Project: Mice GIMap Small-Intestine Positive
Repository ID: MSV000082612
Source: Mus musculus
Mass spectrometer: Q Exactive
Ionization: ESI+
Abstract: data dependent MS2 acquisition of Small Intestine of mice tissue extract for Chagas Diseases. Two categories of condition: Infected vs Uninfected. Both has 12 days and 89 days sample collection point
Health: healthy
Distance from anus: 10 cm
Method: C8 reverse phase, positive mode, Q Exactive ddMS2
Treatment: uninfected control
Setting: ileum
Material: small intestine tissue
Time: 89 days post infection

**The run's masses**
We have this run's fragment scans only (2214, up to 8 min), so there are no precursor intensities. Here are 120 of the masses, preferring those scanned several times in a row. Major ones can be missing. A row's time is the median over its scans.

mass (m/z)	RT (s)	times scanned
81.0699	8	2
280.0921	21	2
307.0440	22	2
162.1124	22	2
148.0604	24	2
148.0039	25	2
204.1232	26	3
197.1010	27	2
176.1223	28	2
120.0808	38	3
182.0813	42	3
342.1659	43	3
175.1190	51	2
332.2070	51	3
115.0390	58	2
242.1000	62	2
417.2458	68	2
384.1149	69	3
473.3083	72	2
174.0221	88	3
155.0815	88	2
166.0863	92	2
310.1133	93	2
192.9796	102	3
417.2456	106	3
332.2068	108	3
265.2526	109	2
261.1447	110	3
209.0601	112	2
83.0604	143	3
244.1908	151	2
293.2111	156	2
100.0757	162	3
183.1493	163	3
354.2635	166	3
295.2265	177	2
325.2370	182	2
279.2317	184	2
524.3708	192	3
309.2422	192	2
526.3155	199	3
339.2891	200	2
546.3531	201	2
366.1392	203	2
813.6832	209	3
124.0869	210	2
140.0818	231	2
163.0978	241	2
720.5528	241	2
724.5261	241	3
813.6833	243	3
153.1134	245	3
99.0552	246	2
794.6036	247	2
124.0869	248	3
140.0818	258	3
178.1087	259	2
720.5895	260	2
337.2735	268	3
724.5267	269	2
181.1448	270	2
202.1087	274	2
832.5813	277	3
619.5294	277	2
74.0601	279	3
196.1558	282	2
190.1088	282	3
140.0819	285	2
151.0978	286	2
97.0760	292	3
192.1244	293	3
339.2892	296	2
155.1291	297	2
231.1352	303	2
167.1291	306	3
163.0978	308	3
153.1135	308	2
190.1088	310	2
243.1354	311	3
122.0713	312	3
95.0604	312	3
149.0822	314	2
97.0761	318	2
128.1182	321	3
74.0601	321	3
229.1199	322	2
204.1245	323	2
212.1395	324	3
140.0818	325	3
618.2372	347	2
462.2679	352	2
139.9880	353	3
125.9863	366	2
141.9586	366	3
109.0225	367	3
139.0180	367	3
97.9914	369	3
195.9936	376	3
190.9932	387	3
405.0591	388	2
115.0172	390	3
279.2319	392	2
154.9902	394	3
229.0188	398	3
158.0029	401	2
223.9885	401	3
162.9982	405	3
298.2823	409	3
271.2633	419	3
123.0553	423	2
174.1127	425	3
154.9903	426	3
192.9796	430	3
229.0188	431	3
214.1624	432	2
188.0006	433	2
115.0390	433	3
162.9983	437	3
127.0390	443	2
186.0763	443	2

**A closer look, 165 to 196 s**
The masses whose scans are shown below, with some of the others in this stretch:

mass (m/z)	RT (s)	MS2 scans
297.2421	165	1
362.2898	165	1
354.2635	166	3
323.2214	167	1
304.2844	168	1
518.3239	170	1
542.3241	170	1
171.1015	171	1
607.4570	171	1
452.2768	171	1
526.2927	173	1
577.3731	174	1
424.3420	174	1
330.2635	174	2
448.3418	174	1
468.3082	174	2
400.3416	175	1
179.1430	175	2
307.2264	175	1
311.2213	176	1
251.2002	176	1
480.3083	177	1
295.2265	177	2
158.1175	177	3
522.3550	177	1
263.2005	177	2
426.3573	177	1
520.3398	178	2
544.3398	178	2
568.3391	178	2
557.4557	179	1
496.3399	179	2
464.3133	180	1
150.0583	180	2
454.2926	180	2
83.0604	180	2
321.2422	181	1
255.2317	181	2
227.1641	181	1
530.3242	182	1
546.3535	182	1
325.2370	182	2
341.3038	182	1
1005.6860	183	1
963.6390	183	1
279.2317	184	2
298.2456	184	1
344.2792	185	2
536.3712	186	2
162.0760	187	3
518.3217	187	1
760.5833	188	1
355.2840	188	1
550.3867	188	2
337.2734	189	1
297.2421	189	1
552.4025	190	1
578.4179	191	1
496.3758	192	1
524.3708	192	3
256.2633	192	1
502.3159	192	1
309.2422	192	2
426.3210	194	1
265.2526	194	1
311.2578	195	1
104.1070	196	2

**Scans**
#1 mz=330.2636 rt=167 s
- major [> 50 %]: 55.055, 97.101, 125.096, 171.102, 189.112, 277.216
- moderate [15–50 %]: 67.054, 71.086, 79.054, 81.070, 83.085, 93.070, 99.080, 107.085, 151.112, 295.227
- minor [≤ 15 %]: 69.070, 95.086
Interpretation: Ion formula C18H36NO4+; adduct and structure open.
Peaks:
55.055: C4H7+
67.054: C5H7+
69.070: C5H9+
71.086: C5H11+
79.054: C6H7+
81.070: C6H9+
83.085: C6H11+
93.070: C7H9+
95.086: C7H11+
97.101: C7H13+
99.080: C6H11O+
107.085: C8H11+
125.096: C8H13O+
151.112: C10H15O+
171.102: C9H15O3+ (loss of C9H21NO)
189.112: C9H17O4+ (loss of C9H19N)
277.216: C18H29O2+ (loss of 2 H2O + NH3)
295.227: C18H31O3+ (loss of H2O + NH3)

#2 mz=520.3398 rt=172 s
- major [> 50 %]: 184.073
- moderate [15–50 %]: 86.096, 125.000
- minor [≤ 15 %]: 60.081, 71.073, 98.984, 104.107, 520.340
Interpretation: Fragments are those of a lysophosphatidylcholine. Mass fits LPC 18:2, C26H50NO7P, as [M+H]+. Double-bond position and branching are not determined.
Peaks:
60.081: C3H10N+
86.096: C5H12N+
104.107: C5H14NO+
125.000: C2H6O4P+
184.073: C5H15NO4P+
520.340: precursor

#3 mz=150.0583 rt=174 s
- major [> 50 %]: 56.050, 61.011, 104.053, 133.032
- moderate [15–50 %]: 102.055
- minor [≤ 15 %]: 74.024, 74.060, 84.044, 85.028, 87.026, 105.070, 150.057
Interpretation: [M+H]+, C5H11NO2S, CSCCC(N)C(=O)O, Methionine [level 2].
Peaks:
56.050: C3H6N+ (loss of C2H6O2S)
61.011: C2H5S+ (loss of C3H7NO2)
74.024: C2H4NO2+ (loss of C3H8S)
74.060: C3H8NO+ (loss of C2H4OS)
84.044: C4H6NO+
85.028: C4H5O2+
87.026: C4H7S+ (loss of CH5NO2)
102.055: C4H8NO2+ (loss of CH4S)
104.053: C4H10NS+ (loss of CH2O2)
133.032: C5H9O2S+ (loss of NH3)
150.057: precursor

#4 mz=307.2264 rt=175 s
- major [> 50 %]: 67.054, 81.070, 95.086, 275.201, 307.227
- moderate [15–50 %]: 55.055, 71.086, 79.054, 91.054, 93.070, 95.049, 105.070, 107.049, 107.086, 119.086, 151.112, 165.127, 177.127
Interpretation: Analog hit: FA 18:3;O2 | [M+H-H2O]+ | delta +14.0157 | +CH2. Ion formula C19H31O3+. Likely change: one more CH2 (methylated form or homolog). The scaffold is a hypothesis.
Peaks:
55.055: C4H7+
67.054: C5H7+
71.086: C5H11+
79.054: C6H7+
81.070: C6H9+
91.054: C7H7+
93.070: C7H9+
95.049: C6H7O+
95.086: C7H11+
105.070: C8H9+
107.049: C7H7O+
107.086: C8H11+
119.086: C9H11+ (loss of C10H20O3)
151.112: C10H15O+ (loss of C9H16O2)
165.127: C11H17O+ (loss of C8H14O2)
177.127: C12H17O+ (loss of C7H14O2)
275.201: C18H27O2+ (loss of CH4O)
307.227: precursor

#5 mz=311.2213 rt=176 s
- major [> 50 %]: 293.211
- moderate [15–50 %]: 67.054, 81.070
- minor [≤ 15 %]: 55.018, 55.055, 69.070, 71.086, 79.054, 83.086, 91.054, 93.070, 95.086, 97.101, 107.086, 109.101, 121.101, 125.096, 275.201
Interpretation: Ion formula C18H31O4+; adduct and structure open.
Peaks:
55.018: C3H3O+
55.055: C4H7+
67.054: C5H7+
69.070: C5H9+
71.086: C5H11+
79.054: C6H7+
81.070: C6H9+
83.086: C6H11+
91.054: C7H7+
93.070: C7H9+
95.086: C7H11+
97.101: C7H13+
107.086: C8H11+
109.101: C8H13+
121.101: C9H13+ (loss of C9H18O4)
125.096: C8H13O+ (loss of C10H18O3)
275.201: C18H27O2+ (loss of 2 H2O)
293.211: C18H29O3+ (loss of H2O)

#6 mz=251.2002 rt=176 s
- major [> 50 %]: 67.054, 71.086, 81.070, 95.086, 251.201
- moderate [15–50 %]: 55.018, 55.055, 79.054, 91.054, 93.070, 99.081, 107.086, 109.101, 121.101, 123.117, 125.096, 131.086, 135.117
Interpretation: Ion formula C16H27O2+; adduct and structure open.
Peaks:
55.018: C3H3O+ (loss of C13H24O)
55.055: C4H7+ (loss of C12H20O2)
67.054: C5H7+ (loss of C11H20O2)
71.086: C5H11+ (loss of C11H16O2)
79.054: C6H7+ (loss of C10H20O2)
81.070: C6H9+ (loss of C10H18O2)
91.054: C7H7+ (loss of C9H20O2)
93.070: C7H9+ (loss of C9H18O2)
95.086: C7H11+ (loss of C9H16O2)
99.081: C6H11O+ (loss of C10H16O)
107.086: C8H11+ (loss of C8H16O2)
109.101: C8H13+ (loss of C8H14O2)
121.101: C9H13+ (loss of C7H14O2)
123.117: C9H15+ (loss of C7H12O2)
125.096: C8H13O+ (loss of C8H14O)
131.086: C10H11+
135.117: C10H15+ (loss of C6H12O2)
251.201: precursor

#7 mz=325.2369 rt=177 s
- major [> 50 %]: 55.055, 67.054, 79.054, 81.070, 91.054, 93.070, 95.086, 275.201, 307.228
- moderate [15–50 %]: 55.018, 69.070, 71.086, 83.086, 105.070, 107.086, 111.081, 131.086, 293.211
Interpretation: Ion formula C19H33O4+; adduct and structure open.
Peaks:
55.018: C3H3O+
55.055: C4H7+
67.054: C5H7+
69.070: C5H9+
71.086: C5H11+
79.054: C6H7+
81.070: C6H9+
83.086: C6H11+
91.054: C7H7+
93.070: C7H9+
95.086: C7H11+
105.070: C8H9+
107.086: C8H11+
111.081: C7H11O+
131.086: C10H11+
275.201: C18H27O2+
293.211: C18H29O3+ (loss of CH4O)
307.228: C19H31O3+ (loss of H2O)

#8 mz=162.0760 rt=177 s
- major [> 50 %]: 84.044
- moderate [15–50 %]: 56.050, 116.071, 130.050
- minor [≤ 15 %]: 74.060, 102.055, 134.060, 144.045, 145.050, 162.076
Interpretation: C6H11NO4, seen as [M+H]+. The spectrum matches Glutamic acid gamma methyl ester, COC(=O)CCC(N)C(=O)O (MSI level 2).
Peaks:
56.050: C3H6N+ (loss of C3H6O4)
84.044: C4H6NO+ (loss of C2H6O3)
102.055: C4H8NO2+ from *CCC(N)C(=O)O
116.071: C5H10NO2+ (loss of CH2O2)
130.050: C5H8NO3+ (loss of CH4O)
145.050: C6H9O4+ (loss of NH3)
162.076: precursor

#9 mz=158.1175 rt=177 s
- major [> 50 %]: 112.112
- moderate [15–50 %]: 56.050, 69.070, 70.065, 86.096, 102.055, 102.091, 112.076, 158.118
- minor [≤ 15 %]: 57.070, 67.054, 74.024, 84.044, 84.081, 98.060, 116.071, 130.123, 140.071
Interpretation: Ion C8H16NO2+, likely [M+H]+ of C8H15NO2; structure open.
Peaks:
56.050: C3H6N+ (loss of C5H10O2)
57.070: C4H9+ (loss of C4H7NO2)
69.070: C5H9+ (loss of C3H7NO2)
70.065: C4H8N+ (loss of C4H8O2)
84.044: C4H6NO+ (loss of C4H10O)
84.081: C5H10N+ (loss of C3H6O2)
86.096: C5H12N+ (loss of C3H4O2)
98.060: C5H8NO+ (loss of C3H8O)
102.055: C4H8NO2+ (loss of C4H8)
102.091: C5H12NO+ (loss of C3H4O)
112.076: C6H10NO+ (loss of C2H6O)
112.112: C7H14N+ (loss of CH2O2)
116.071: C5H10NO2+ (loss of C3H6)
130.123: C7H16NO+ (loss of CO)
158.118: precursor
Ranked candidates for C8H15NO2 [M+H]+:
2-(ethenylamino)-4-methylpentanoic acid, C=CNC(CC(C)C)C(=O)O: 13%
2-methyl-4-(2-methylpropyl)-1,3-oxazolidin-5-one, CC(C)CC1NC(C)OC1=O: 4%
not listed: 83%

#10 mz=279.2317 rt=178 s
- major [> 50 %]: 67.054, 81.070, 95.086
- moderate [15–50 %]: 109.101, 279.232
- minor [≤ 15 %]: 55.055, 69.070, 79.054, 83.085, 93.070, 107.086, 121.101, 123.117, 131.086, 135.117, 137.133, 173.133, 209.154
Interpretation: Ion formula C18H31O2+; adduct and structure open. Likely class: Fatty Acyls.
Peaks:
55.055: C4H7+
67.054: C5H7+
69.070: C5H9+
79.054: C6H7+
81.070: C6H9+ (loss of C12H22O2)
83.085: C6H11+ (loss of C12H20O2)
93.070: C7H9+ (loss of C11H22O2)
95.086: C7H11+ (loss of C11H20O2)
107.086: C8H11+ (loss of C10H20O2)
109.101: C8H13+ (loss of C10H18O2)
121.101: C9H13+ (loss of C9H18O2)
123.117: C9H15+ (loss of C9H16O2)
131.086: C10H11+
135.117: C10H15+ (loss of C8H16O2)
137.133: C10H17+ (loss of C8H14O2)
209.154: C13H21O2+ (loss of C5H10)
279.232: precursor

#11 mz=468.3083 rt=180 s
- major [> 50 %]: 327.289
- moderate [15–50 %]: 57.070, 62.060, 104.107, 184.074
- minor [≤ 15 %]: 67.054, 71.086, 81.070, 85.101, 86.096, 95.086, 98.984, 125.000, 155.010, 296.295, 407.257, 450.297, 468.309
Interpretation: Ion formula C22H47NO7P+; adduct and structure open.
Peaks:
57.070: C4H9+
62.060: C2H8NO+
67.054: C5H7+
71.086: C5H11+
81.070: C6H9+
85.101: C6H13+
86.096: C5H12N+
95.086: C7H11+
98.984: H4O4P+
104.107: C5H14NO+
125.000: C2H6O4P+
155.010: C3H8O5P+
184.074: C5H15NO4P+
296.295: C19H38NO+ (loss of C3H9O6P)
327.289: C20H39O3+ (loss of C2H8NO4P)
407.257: C20H40O6P+ (loss of C2H7NO)
450.297: C22H45NO6P+ (loss of H2O)
468.309: precursor

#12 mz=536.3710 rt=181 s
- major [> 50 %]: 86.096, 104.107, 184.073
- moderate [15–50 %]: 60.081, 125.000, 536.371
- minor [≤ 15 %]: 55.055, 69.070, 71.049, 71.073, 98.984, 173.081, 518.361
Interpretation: LPC 19:1, C27H54NO7P, [M+H]+; lysophosphatidylcholine by its class-specific fragments.
Peaks:
60.081: C3H10N+
86.096: C5H12N+
104.107: C5H14NO+
125.000: C2H6O4P+
184.073: C5H15NO4P+
518.361: C27H53NO6P+ (loss of H2O)
536.371: precursor

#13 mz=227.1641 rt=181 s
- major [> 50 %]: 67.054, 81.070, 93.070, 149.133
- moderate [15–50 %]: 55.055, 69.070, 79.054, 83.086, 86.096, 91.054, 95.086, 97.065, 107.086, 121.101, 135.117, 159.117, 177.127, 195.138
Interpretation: Neutral losses: CH4O to 195.138. Small ions: 149.133 C11H17+, 135.117 C10H15+, 121.101 C9H13+, 107.086 C8H11+, 97.065 C6H9O+, 95.086 C7H11+, 93.070 C7H9+, 83.086 C6H11+, 81.070 C6H9+, 79.054 C6H7+, 69.070 C5H9+, 67.054 C5H7+, 55.055 C4H7+.

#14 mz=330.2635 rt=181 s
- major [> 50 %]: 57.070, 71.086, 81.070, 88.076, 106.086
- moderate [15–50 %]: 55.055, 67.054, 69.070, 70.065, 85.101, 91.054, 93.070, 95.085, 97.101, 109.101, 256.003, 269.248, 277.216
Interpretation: Best ion formula, uncertain: C18H36NO4+.
Peaks:
55.055: C4H7+
57.070: C4H9+
67.054: C5H7+
69.070: C5H9+
70.065: C4H8N+
71.086: C5H11+
81.070: C6H9+
85.101: C6H13+
88.076: C4H10NO+
91.054: C7H7+
93.070: C7H9+
95.085: C7H11+
97.101: C7H13+
106.086: C4H12NO2+
109.101: C8H13+
269.248: C17H33O2+ (loss of CH3NO2)
277.216: C18H29O2+ (loss of 2 H2O + NH3)

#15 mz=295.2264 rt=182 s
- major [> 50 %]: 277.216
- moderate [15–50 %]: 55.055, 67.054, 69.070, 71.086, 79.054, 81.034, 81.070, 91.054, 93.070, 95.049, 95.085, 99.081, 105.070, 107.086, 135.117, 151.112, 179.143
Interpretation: Ion formula C18H31O3+; adduct and structure open.
Peaks:
55.055: C4H7+
67.054: C5H7+
69.070: C5H9+
71.086: C5H11+
79.054: C6H7+
81.034: C5H5O+
81.070: C6H9+
91.054: C7H7+
93.070: C7H9+
95.049: C6H7O+
95.085: C7H11+
99.081: C6H11O+ (loss of C12H20O2)
105.070: C8H9+ (loss of C10H22O3)
107.086: C8H11+ (loss of C10H20O3)
135.117: C10H15+ (loss of C8H16O3)
151.112: C10H15O+ (loss of C8H16O2)
179.143: C12H19O+ (loss of C6H12O2)
277.216: C18H29O2+ (loss of H2O)

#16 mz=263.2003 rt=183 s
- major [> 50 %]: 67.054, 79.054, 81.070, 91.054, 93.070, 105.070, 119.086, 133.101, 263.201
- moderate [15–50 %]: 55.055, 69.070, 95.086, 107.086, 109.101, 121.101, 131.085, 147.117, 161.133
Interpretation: Tentatively the lipid FA 17:3;O (C17H28O3, [M+H-H2O]+).
Peaks:
55.055: C4H7+
67.054: C5H7+ (loss of C12H20O2)
69.070: C5H9+ (loss of C12H18O2)
79.054: C6H7+ (loss of C11H20O2)
81.070: C6H9+ (loss of C11H18O2)
91.054: C7H7+ (loss of C10H20O2)
93.070: C7H9+ (loss of C10H18O2)
95.086: C7H11+ (loss of C10H16O2)
105.070: C8H9+ (loss of C9H18O2)
107.086: C8H11+ (loss of C9H16O2)
109.101: C8H13+ (loss of C9H14O2)
119.086: C9H11+ (loss of C8H16O2)
121.101: C9H13+ (loss of C8H14O2)
131.085: C10H11+ (loss of C7H16O2)
133.101: C10H13+ (loss of C7H14O2)
147.117: C11H15+ (loss of C6H12O2)
161.133: C12H17+ (loss of C5H10O2)
263.201: precursor

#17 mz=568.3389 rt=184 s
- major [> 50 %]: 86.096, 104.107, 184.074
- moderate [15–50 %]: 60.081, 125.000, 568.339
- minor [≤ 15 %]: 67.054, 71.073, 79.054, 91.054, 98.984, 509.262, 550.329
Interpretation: LPC 22:6, C30H50NO7P, [M+H]+; lysophosphatidylcholine by its class-specific fragments.
Peaks:
60.081: C3H10N+
86.096: C5H12N+
98.984: H4O4P+
104.107: C5H14NO+
125.000: C2H6O4P+
184.074: C5H15NO4P+
568.339: precursor

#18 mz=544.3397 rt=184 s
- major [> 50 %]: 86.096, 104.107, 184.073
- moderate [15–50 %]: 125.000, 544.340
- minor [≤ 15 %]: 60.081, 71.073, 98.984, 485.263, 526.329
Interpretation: Tentatively the lipid LPC 20:4 (C28H50NO7P, [M+H]+).
Peaks:
60.081: C3H10N+
86.096: C5H12N+
98.984: H4O4P+
104.107: C5H14NO+
125.000: C2H6O4P+
184.073: C5H15NO4P+
544.340: precursor

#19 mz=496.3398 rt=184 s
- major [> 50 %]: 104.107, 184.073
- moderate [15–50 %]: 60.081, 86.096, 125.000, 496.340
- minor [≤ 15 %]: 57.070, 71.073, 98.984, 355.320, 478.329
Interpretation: Lipid: LPC 16:0 (C24H50NO7P, [M+H]+).
Peaks:
60.081: C3H10N+
86.096: C5H12N+
104.107: C5H14NO+
125.000: C2H6O4P+
184.073: C5H15NO4P+
478.329: C24H49NO6P+ (loss of H2O)
496.340: precursor

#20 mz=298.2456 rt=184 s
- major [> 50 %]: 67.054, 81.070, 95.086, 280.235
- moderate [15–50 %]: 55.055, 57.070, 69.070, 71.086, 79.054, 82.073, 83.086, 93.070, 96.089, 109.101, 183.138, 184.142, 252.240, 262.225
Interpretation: Ion formula C18H33O3+; adduct and structure open. The selected precursor is its M+1 isotope peak.

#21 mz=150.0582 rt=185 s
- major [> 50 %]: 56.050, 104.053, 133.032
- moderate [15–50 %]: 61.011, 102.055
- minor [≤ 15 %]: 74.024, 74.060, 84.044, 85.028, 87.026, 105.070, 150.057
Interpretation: C5H11NO2S, seen as [M+H]+. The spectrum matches Methionine, CSCCC(N)C(=O)O (MSI level 2). Isomers are not excluded.
Peaks:
56.050: C3H6N+ (loss of C2H6O2S)
61.011: C2H5S+ (loss of C3H7NO2)
74.024: C2H4NO2+ (loss of C3H8S)
74.060: C3H8NO+ (loss of C2H4OS)
84.044: C4H6NO+
85.028: C4H5O2+
87.026: C4H7S+ (loss of CH5NO2)
102.055: C4H8NO2+ (loss of CH4S)
104.053: C4H10NS+ (loss of CH2O2)
133.032: C5H9O2S+ (loss of NH3)
150.057: precursor

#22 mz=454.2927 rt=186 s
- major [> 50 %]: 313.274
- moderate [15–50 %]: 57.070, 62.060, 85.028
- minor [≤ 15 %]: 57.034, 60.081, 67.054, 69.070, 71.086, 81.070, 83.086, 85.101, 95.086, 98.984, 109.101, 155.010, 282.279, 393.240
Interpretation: [M+H]+ of LPE 16:0, C21H44NO7P (rule-based lipid annotation).
Peaks:
57.034: C3H5O+
57.070: C4H9+
62.060: C2H8NO+
67.054: C5H7+
69.070: C5H9+
71.086: C5H11+
81.070: C6H9+
83.086: C6H11+
85.028: C4H5O2+
85.101: C6H13+
95.086: C7H11+
98.984: H4O4P+
109.101: C8H13+
155.010: C3H8O5P+
282.279: C18H36NO+ (loss of C3H9O6P)
313.274: C19H37O3+ (loss of C2H8NO4P)
393.240: C19H38O6P+ (loss of C2H7NO)

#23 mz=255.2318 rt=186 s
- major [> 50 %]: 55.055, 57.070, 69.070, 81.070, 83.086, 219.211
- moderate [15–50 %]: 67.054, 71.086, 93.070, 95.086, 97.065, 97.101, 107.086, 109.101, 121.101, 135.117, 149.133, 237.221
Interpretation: Ion formula C16H31O2+; adduct and structure open.
Peaks:
55.055: C4H7+
57.070: C4H9+ (loss of C12H22O2)
67.054: C5H7+ (loss of C11H24O2)
69.070: C5H9+ (loss of C11H22O2)
71.086: C5H11+ (loss of C11H20O2)
81.070: C6H9+ (loss of C10H22O2)
83.086: C6H11+ (loss of C10H20O2)
93.070: C7H9+
95.086: C7H11+ (loss of C9H20O2)
97.065: C6H9O+ (loss of C10H22O)
97.101: C7H13+ (loss of C9H18O2)
107.086: C8H11+
109.101: C8H13+ (loss of C8H18O2)
121.101: C9H13+
135.117: C10H15+
219.211: C16H27+ (loss of 2 H2O)
237.221: C16H29O+ (loss of H2O)

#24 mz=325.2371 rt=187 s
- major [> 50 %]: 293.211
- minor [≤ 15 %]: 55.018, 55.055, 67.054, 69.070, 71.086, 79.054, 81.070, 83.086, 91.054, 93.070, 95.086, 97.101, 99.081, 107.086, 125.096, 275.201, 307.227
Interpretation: Tentatively the lipid FA 18:3;O2 methyl ester (C19H32O4, [M+H]+).
Peaks:
55.018: C3H3O+
55.055: C4H7+
67.054: C5H7+
69.070: C5H9+
71.086: C5H11+
79.054: C6H7+
81.070: C6H9+
83.086: C6H11+
91.054: C7H7+
93.070: C7H9+
95.086: C7H11+
97.101: C7H13+
99.081: C6H11O+
107.086: C8H11+
125.096: C8H13O+
275.201: C18H27O2+
293.211: C18H29O3+ (loss of CH4O)
307.227: C19H31O3+ (loss of H2O)

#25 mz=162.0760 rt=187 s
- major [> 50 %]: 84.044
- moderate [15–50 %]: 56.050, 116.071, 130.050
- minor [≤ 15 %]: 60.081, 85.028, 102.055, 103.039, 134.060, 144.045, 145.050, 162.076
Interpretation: Glutamic acid gamma methyl ester, C6H11NO4, [M+H]+, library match (level 2). SMILES COC(=O)CCC(N)C(=O)O.
Peaks:
56.050: C3H6N+ (loss of C3H6O4)
84.044: C4H6NO+ (loss of C2H6O3)
85.028: C4H5O2+ (loss of C2H7NO2)
102.055: C4H8NO2+ from *CCC(N)C(=O)O
103.039: C4H7O3+ (loss of C2H5NO)
116.071: C5H10NO2+ (loss of CH2O2)
130.050: C5H8NO3+ (loss of CH4O)
145.050: C6H9O4+ (loss of NH3)
162.076: precursor

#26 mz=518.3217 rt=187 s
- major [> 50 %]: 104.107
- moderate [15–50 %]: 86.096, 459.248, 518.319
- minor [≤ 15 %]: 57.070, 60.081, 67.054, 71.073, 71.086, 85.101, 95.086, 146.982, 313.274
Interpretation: Lipid LPC 16:0 (C24H50NO7P, [M+Na]+), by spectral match.
Peaks:
57.070: C4H9+
60.081: C3H10N+
71.086: C5H11+
86.096: C5H12N+
95.086: C7H11+
104.107: C5H14NO+
146.982: C2H5NaO4P+
313.274: C19H37O3+
459.248: C21H41NaO7P+ (loss of C3H9N)
518.319: precursor

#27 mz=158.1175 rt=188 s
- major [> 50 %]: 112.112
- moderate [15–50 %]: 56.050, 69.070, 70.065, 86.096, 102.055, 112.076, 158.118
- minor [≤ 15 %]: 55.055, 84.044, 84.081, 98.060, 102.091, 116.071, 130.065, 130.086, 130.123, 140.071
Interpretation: Ion C8H16NO2+, likely [M+H]+ of C8H15NO2; structure open.
Peaks:
56.050: C3H6N+ (loss of C5H10O2)
69.070: C5H9+ (loss of C3H7NO2)
70.065: C4H8N+ (loss of C4H8O2)
84.044: C4H6NO+ (loss of C4H10O)
84.081: C5H10N+ (loss of C3H6O2)
86.096: C5H12N+ (loss of C3H4O2)
98.060: C5H8NO+ (loss of C3H8O)
102.055: C4H8NO2+ (loss of C4H8)
102.091: C5H12NO+ (loss of C3H4O)
112.076: C6H10NO+ (loss of C2H6O)
112.112: C7H14N+ (loss of CH2O2)
130.123: C7H16NO+ (loss of CO)
158.118: precursor
Ranked candidates for C8H15NO2 [M+H]+:
2-(ethenylamino)-4-methylpentanoic acid, C=CNC(CC(C)C)C(=O)O: 13%
2-methyl-4-(2-methylpropyl)-1,3-oxazolidin-5-one, CC(C)CC1NC(C)OC1=O: 4%
not listed: 83%

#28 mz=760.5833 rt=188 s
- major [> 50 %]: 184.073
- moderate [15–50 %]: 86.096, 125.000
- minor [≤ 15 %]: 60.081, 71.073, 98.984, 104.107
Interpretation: phosphatidylcholine; PC 34:1; C42H82NO8P; [M+H]+. Only the total of carbons and double bonds is known.
Peaks:
60.081: C3H10N+
86.096: C5H12N+
98.984: H4O4P+
125.000: C2H6O4P+
184.073: C5H15NO4P+

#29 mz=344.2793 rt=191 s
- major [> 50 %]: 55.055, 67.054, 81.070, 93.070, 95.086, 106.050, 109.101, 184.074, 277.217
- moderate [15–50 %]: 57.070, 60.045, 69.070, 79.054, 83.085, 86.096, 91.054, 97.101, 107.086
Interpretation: Level 4: C19H38NO4+.
Peaks:
55.055: C4H7+
57.070: C4H9+
60.045: C2H6NO+
67.054: C5H7+
69.070: C5H9+
79.054: C6H7+
81.070: C6H9+
83.085: C6H11+
86.096: C5H12N+
91.054: C7H7+
93.070: C7H9+
95.086: C7H11+
97.101: C7H13+
106.050: C3H8NO3+
107.086: C8H11+
109.101: C8H13+
277.217: C18H29O2+

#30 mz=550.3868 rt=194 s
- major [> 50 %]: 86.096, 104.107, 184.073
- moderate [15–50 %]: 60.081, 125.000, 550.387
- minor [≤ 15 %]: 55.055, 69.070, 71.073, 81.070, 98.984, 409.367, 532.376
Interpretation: Fragments are those of a lysophosphatidylcholine. Mass fits LPC 20:1, C28H56NO7P, as [M+H]+.
Peaks:
60.081: C3H10N+
86.096: C5H12N+
98.984: H4O4P+
104.107: C5H14NO+
125.000: C2H6O4P+
184.073: C5H15NO4P+
409.367: C26H49O3+ (loss of C2H8NO4P)
532.376: C28H55NO6P+ (loss of H2O)
550.387: precursor

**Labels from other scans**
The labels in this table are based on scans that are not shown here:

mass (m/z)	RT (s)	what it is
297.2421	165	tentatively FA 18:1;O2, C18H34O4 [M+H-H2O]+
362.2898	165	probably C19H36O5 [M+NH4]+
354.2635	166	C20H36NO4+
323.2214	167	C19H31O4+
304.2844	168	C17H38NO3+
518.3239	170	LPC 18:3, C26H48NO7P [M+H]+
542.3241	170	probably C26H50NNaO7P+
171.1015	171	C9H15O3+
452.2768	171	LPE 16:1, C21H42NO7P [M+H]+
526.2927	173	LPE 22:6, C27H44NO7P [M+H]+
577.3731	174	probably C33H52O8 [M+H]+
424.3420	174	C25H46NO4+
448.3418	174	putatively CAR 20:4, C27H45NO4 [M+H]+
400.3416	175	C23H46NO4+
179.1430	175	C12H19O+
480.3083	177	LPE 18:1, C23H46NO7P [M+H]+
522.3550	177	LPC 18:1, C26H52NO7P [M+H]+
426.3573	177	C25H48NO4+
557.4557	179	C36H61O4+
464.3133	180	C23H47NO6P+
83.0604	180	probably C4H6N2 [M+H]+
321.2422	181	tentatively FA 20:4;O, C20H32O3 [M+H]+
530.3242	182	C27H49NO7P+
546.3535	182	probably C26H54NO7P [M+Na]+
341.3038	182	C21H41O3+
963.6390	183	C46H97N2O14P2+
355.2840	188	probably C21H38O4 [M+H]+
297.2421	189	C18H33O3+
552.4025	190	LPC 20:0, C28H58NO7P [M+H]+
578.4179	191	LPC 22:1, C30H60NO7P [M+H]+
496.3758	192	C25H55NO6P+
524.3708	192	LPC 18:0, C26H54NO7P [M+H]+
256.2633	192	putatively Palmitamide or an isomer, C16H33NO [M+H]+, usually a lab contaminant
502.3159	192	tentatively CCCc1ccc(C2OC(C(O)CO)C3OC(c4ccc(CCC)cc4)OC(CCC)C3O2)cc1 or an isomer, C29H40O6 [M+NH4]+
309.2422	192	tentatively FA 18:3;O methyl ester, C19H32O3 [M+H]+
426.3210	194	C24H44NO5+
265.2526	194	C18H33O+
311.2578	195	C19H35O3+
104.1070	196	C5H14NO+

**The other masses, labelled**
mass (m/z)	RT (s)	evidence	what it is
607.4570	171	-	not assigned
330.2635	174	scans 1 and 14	C18H36NO4+
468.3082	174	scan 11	C22H47NO7P+
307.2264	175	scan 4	C19H31O3+
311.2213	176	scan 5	C18H31O4+
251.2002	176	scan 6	C16H27O2+
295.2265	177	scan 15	C18H31O3+
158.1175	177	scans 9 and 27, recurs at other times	probably C8H15NO2 [M+H]+ (perhaps background, or a peak's tail)
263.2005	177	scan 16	tentatively FA 17:3;O, C17H28O3 [M+H-H2O]+
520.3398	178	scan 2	LPC 18:2, C26H50NO7P [M+H]+
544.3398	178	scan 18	tentatively LPC 20:4, C28H50NO7P [M+H]+
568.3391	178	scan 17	LPC 22:6, C30H50NO7P [M+H]+
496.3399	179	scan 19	LPC 16:0, C24H50NO7P [M+H]+
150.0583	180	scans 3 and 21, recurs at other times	putatively Methionine, C5H11NO2S [M+H]+ (perhaps background, or a peak's tail)
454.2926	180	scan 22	LPE 16:0, C21H44NO7P [M+H]+
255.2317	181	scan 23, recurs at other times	C16H31O2+ (perhaps background, or a peak's tail)
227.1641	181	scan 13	not assigned
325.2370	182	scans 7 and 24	tentatively FA 18:3;O2 methyl ester, C19H32O4 [M+H]+
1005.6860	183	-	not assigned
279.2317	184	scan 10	C18H31O2+
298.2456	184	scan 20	perhaps an isotope peak of C18H33O3+
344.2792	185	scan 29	C19H38NO4+
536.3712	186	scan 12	LPC 19:1, C27H54NO7P [M+H]+
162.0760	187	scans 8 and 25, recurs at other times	putatively Glutamic acid gamma methyl ester, C6H11NO4 [M+H]+ (perhaps background, or a peak's tail)
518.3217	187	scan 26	putatively LPC 16:0, C24H50NO7P [M+Na]+
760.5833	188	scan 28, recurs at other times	PC 34:1, C42H82NO8P [M+H]+ (perhaps background, or a peak's tail)
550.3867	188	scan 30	LPC 20:1, C28H56NO7P [M+H]+
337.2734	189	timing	probably [M+H-H2O]+ of the molecule that gives 355.2840 (C21H38O4)

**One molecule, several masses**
- At 188 s, 2 masses probably come from one molecule, C21H38O4: 355.2840 [M+H]+ and 337.2734 [M+H-H2O]+.